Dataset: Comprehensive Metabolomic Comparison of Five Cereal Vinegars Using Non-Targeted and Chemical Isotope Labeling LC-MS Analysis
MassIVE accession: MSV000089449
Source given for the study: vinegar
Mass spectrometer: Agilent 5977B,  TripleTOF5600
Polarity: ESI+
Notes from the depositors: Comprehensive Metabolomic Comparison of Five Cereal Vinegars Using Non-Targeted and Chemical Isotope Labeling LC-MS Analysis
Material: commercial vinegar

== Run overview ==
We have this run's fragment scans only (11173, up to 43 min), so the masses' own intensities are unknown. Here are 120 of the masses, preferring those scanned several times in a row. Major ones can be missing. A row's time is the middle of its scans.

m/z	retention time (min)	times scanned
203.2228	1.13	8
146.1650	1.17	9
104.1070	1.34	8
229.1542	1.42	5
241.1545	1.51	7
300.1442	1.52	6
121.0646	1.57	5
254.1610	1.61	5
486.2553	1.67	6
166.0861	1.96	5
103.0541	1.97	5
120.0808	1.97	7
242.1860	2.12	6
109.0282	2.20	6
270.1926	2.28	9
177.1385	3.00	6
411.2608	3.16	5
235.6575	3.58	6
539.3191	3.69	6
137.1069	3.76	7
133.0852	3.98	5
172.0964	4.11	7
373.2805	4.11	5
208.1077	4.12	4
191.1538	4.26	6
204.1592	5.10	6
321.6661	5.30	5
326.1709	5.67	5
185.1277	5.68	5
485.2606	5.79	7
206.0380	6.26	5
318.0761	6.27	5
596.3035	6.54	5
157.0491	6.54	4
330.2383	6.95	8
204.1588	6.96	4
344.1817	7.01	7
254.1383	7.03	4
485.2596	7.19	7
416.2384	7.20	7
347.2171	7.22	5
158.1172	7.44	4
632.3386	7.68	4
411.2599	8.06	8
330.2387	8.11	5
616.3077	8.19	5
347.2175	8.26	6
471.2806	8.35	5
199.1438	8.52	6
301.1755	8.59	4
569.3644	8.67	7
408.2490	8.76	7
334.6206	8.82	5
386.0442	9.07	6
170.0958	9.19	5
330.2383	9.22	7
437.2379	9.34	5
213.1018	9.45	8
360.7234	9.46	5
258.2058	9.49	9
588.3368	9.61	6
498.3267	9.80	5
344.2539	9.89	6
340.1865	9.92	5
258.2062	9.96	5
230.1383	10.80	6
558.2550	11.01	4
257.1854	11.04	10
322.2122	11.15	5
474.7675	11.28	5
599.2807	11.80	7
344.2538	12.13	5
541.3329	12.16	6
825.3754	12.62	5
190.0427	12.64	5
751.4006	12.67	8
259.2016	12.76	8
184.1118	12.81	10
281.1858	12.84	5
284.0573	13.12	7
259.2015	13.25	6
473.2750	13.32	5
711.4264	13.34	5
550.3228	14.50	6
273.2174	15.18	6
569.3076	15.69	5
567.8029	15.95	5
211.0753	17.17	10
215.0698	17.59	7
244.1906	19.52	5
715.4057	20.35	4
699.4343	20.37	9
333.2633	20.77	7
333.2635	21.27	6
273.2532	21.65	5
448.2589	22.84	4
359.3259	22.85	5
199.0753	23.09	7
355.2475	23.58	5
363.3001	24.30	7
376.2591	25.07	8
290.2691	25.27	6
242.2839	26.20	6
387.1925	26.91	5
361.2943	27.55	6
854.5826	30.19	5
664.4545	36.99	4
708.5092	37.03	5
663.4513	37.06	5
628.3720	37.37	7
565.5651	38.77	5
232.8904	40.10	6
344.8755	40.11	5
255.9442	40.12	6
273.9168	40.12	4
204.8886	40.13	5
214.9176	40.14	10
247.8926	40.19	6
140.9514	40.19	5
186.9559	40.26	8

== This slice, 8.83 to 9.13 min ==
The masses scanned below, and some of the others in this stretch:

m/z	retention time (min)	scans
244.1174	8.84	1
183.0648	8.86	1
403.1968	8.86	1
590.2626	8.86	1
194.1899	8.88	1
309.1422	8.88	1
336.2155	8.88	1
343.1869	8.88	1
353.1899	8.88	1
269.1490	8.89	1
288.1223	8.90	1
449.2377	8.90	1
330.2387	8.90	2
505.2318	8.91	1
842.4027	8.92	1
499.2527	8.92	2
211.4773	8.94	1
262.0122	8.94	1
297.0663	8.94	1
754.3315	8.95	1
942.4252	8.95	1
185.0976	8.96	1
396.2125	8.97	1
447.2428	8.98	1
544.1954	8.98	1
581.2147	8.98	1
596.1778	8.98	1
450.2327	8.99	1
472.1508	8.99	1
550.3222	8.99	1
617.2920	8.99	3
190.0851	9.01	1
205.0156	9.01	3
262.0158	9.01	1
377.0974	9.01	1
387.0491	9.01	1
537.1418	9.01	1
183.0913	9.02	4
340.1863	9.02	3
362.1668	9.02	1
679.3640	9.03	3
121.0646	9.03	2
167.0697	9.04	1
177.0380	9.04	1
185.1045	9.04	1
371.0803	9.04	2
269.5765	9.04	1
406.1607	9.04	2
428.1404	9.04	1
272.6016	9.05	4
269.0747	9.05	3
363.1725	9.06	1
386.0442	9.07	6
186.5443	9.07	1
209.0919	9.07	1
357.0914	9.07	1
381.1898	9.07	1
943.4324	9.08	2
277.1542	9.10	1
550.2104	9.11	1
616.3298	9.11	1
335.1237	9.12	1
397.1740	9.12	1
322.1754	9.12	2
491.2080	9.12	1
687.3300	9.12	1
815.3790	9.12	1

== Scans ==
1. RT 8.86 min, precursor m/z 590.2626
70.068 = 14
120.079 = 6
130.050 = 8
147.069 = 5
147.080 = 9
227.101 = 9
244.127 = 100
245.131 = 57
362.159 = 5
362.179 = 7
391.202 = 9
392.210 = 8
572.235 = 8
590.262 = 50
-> Fragments with one fitting formula: 130.050 C5H8NO3+. Candidate ion formulas, none certain: C31H39F3N3O3S+ 0.22. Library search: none.

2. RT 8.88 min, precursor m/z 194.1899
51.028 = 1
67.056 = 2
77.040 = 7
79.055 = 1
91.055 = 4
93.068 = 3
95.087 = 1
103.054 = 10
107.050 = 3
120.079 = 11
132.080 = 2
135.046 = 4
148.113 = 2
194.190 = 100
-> Tentative composition C13H24N+.

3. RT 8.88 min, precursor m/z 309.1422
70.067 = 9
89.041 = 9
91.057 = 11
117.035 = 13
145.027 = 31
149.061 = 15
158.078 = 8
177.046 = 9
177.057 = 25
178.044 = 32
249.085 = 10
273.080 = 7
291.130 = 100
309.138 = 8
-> Tentative composition C15H21N2O5+. The call may need more than this one scan.

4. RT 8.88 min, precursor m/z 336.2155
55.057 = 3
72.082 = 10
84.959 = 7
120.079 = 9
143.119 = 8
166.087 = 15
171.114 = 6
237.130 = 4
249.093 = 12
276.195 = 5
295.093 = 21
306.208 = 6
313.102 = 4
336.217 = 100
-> Mass differences fit CH2O to 306.208, C2H4O2 to 276.195. Fragments with one fitting formula: 143.119 C7H15N2O+. No confident formula. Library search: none.

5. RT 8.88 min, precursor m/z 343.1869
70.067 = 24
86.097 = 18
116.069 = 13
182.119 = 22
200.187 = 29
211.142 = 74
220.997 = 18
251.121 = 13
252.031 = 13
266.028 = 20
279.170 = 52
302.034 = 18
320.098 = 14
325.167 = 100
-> Fragments with one fitting formula: 86.097 C5H12N+. Often a marker: 86.097 (leucine or isoleucine immonium); isomers are possible. No confident formula. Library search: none.

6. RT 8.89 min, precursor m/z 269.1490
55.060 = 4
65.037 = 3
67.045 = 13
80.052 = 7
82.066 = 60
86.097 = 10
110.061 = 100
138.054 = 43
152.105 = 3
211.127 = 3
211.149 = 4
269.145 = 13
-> Fragments with one fitting formula: 110.061 C6H8NO+, 86.097 C5H12N+. No confident formula. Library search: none.

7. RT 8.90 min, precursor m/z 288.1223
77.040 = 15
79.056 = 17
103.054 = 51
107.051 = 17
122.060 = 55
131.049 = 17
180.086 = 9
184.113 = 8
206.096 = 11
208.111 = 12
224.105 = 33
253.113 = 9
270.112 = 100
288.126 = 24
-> Ion C16H18NO4+, likely [M+H]+ of C16H17NO4; structure open. Estimated probability 0.94.
Peaks:
m/z 288.126 precursor
m/z 270.112 C16H16NO3+ (H2O lost)
m/z 224.105 C12H16O4+•
m/z 208.111 C15H14N+ (CH4O4 lost)
m/z 206.096 C15H12N+
m/z 184.113 C13H14N+ (C3H4O4 lost)
m/z 131.049 C9H7O+ (C7H11NO3 lost)
m/z 122.060 C7H8NO+ (C9H10O3 lost)
m/z 103.054 C8H7+ (C8H11NO4 lost)
m/z 77.040 C6H5+

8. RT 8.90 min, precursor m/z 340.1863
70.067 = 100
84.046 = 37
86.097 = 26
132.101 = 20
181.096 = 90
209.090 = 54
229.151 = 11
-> Tentative composition C16H26N3O5+. The call may need more than this one scan.

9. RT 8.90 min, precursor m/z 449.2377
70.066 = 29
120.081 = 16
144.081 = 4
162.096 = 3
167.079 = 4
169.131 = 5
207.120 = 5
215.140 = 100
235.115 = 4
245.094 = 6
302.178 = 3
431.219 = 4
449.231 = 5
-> Ion C22H33N4O6+, likely [M+H]+ of C22H32N4O6; structure open. Estimated probability 0.95. Class: Polypeptides.
Peaks:
m/z 245.094 C13H13N2O3+
m/z 215.140 C10H19N2O3+
m/z 120.081 C8H10N+
m/z 70.066 C4H8N+
Candidates for C22H32N4O6 [M+H]+, with the chance of each:
17% CC(C)C(NC(=O)C1CCCN1C(=O)C(CO)NC(=O)C(N)Cc1ccccc1)C(=O)O (in silico)
3% CC(C)C(NC(=O)C1CCCN1C(=O)C(Cc1ccccc1)NC(=O)C(N)CO)C(=O)O (in silico)
80% none of these

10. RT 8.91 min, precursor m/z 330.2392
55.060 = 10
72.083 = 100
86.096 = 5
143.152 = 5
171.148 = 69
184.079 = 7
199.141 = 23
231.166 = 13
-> Tentative composition C16H32N3O4+. The call may need more than this one scan. Some main peaks are unassigned, so the spectrum may be mixed.

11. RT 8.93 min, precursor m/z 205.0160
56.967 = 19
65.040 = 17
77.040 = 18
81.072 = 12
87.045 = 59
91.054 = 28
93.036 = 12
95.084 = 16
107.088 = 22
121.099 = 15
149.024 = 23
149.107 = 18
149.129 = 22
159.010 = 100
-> Ion C7H9O5S+, likely [M+H]+ of C7H8O5S; structure open.

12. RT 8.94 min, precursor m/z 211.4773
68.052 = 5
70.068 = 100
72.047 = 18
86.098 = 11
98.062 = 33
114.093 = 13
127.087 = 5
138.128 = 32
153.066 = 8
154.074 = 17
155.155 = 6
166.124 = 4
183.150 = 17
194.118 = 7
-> No confident formula. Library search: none.

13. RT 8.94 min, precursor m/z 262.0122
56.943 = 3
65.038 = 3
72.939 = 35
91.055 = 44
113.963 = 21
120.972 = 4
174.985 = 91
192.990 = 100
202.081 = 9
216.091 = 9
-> Candidate ion formulas, none certain: C7H8N3O6S+ 0.52. If right, neutral C7H7N3O6S, [M+H]+. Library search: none.

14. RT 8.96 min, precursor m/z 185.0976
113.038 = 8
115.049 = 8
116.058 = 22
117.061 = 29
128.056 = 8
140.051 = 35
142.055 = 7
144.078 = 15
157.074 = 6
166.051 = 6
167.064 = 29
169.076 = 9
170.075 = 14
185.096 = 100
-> Tentative composition C12H11N2+. The selected precursor is its M+2 isotope peak.

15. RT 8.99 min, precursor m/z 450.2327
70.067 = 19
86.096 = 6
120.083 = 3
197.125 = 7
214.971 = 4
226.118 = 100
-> Tentative composition C21H32N5O6+. Estimated probability 0.62.
Peaks:
m/z 226.118 C10H16N3O3+
m/z 197.125 C5H17N4O4+
m/z 86.096 C5H12N+

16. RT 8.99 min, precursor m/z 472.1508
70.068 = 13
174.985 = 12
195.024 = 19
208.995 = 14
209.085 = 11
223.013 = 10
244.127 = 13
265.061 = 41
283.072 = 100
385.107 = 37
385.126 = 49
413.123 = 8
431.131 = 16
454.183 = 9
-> No confident formula. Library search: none.

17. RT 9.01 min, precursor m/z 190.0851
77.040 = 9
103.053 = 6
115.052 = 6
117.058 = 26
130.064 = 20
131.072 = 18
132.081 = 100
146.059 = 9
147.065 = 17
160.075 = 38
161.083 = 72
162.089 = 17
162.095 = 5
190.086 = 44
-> Ion C11H12NO2+, likely [M+H]+ of C11H11NO2; structure open. Estimated probability 0.88.
Peaks:
m/z 190.086 precursor
m/z 161.083 C10H11NO+•
m/z 160.075 C10H10NO+ (CH2O lost)
m/z 146.059 C9H8NO+ (C2H4O lost)
m/z 132.081 C9H10N+ (C2H2O2 lost)
m/z 117.058 C8H7N+•
m/z 103.053 C8H7+ (C3H5NO2 lost)

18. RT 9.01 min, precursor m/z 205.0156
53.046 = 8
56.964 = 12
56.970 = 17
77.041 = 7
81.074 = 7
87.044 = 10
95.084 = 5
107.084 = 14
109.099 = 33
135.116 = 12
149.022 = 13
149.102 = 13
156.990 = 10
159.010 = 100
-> Tentative composition C7H9O5S+. A better scan would help confirm this.

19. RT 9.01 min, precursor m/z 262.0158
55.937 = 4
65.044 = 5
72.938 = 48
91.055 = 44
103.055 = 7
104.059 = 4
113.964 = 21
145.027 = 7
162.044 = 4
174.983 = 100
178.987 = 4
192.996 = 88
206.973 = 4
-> Likely metal adduct ion. Estimated probability 0.57.

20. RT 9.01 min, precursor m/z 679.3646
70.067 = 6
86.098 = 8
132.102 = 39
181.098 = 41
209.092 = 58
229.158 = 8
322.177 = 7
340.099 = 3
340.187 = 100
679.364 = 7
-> Ion formula C32H51N6O10+; adduct and structure open. Estimated probability 0.98. Class: Polypeptides.
Peaks:
m/z 679.364 precursor
m/z 340.187 C16H26N3O5+
m/z 322.177 C16H24N3O4+
m/z 209.092 C10H13N2O3+
m/z 181.098 C9H13N2O2+
m/z 132.102 C6H14NO2+

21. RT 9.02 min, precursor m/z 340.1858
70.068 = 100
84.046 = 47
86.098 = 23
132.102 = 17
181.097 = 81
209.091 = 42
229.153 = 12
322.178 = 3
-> Ion formula C16H26N3O5+; adduct and structure open.

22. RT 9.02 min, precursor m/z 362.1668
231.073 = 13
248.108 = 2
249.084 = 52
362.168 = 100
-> Ion C16H25N3NaO5+, likely [M+Na]+ of C16H25N3O5; structure open. Estimated probability 0.98.
Peaks:
m/z 362.168 precursor
m/z 249.084 C10H14N2NaO4+ (C6H11NO lost)
m/z 231.073 C10H12N2NaO3+ (C6H13NO2 lost)
Candidates for C16H25N3O5 [M+Na]+, with the chance of each:
14% CCC(C)C(NC(=O)C1CCCN1C(=O)C1CCC(=O)N1)C(=O)O (in silico)
8% CC(C)CC(NC(=O)C1CCCN1C(=O)C1CCC(=O)N1)C(=O)O (in silico)
78% none of these

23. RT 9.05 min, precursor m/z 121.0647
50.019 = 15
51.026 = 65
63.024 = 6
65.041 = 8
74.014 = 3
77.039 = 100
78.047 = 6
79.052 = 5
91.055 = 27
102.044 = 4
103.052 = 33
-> Ion formula C8H9O+; adduct and structure open. Estimated probability 1.00.
Peaks:
m/z 91.055 C7H7+ (CH2O lost)
m/z 77.039 C6H5+ (C2H4O lost)
m/z 63.024 C5H3+ (C3H6O lost)

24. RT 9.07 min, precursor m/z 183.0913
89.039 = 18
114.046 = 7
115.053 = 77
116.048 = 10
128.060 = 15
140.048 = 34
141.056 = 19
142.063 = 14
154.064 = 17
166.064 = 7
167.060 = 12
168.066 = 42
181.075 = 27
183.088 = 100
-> Fragments with one fitting formula: 89.039 C7H5+. No confident formula. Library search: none.

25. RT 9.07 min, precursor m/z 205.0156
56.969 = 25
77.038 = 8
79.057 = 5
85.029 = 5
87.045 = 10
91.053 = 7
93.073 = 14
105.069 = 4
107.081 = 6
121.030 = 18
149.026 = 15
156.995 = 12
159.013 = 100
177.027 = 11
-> Tentative composition C7H9O5S+. A better scan would help confirm this.

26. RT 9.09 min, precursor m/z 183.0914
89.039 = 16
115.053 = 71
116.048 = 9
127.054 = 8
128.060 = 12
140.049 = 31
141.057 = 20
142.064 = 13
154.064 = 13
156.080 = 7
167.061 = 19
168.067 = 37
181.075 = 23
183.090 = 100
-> Mass differences fit HCN to 156.080. Fragments with one fitting formula: 89.039 C7H5+. No confident formula. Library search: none.

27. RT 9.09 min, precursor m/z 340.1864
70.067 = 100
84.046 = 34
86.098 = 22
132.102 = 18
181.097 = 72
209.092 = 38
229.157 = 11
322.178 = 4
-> Appears at about the same time as scan 22, and together they fit one molecule, C16H25N3O5, as [M+Na]+ there and [M+H]+ here. That would make the ion C16H26N3O5+.

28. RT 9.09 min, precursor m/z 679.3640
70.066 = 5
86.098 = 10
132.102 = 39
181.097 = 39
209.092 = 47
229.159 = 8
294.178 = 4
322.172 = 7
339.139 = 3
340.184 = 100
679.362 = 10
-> Ion formula C32H51N6O10+; adduct and structure open. Estimated probability 0.98. Class: Polypeptides.
Peaks:
m/z 679.362 precursor
m/z 340.184 C11H26N5O7+
m/z 322.172 C11H24N5O6+
m/z 229.159 C16H21O+
m/z 209.092 C10H13N2O3+
m/z 181.097 C9H13N2O2+
m/z 132.102 C6H14NO2+
m/z 86.098 C5H12N+
m/z 70.066 C4H8N+

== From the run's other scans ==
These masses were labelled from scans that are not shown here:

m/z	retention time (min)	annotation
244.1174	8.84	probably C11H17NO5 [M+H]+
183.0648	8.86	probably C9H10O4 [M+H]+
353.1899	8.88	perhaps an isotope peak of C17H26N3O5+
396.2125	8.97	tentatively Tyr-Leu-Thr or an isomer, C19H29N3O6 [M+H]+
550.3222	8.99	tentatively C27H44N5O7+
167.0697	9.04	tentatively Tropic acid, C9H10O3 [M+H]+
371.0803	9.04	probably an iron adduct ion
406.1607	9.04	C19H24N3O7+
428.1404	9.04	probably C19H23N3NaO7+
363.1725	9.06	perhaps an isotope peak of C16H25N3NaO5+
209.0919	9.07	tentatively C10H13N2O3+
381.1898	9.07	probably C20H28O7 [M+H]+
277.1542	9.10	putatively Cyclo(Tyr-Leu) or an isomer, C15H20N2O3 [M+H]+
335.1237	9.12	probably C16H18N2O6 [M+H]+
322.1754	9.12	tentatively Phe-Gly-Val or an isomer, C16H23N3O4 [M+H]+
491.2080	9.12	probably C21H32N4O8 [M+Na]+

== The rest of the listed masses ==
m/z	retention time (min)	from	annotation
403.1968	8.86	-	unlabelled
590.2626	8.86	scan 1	unlabelled
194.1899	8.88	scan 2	tentatively C13H24N+
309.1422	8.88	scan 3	tentatively C15H21N2O5+
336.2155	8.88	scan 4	unlabelled
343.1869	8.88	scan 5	unlabelled
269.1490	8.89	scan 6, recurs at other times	unlabelled (perhaps background, or a peak's tail)
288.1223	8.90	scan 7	probably C16H17NO4 [M+H]+
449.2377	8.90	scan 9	probably C22H32N4O6 [M+H]+
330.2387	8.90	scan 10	tentatively C16H32N3O4+ (the spectrum may be mixed)
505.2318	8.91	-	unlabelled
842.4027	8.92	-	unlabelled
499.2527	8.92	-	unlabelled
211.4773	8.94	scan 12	unlabelled
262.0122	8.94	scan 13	unlabelled
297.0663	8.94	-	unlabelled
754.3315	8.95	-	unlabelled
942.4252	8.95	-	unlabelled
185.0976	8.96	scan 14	perhaps an isotope peak of C12H11N2+
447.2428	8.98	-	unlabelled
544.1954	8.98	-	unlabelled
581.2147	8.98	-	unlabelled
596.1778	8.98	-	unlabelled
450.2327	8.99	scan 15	tentatively C21H32N5O6+
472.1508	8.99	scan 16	unlabelled
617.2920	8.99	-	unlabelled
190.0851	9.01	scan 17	probably C11H11NO2 [M+H]+
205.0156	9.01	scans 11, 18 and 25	probably C7H8O5S [M+H]+
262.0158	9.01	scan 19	probably a metal adduct ion
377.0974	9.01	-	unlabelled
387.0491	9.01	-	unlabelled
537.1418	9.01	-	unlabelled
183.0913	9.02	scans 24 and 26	unlabelled
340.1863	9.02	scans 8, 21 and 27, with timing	probably [M+H]+ of the molecule that gives 362.1668 (C16H25N3O5)
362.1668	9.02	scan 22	probably C16H25N3O5 [M+Na]+
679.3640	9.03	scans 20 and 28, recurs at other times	C32H51N6O10+ (perhaps background, or a peak's tail)
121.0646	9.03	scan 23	C8H9O+
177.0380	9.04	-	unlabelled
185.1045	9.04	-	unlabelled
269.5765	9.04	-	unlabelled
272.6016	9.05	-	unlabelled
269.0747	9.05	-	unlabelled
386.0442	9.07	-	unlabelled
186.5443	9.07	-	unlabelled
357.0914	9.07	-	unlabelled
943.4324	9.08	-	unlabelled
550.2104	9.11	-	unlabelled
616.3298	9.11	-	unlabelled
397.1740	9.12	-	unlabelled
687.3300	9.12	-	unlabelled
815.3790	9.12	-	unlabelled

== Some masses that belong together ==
- At 9.02 min, 2 masses probably come from one molecule, C16H25N3O5: 362.1668 [M+Na]+ and 340.1863 [M+H]+.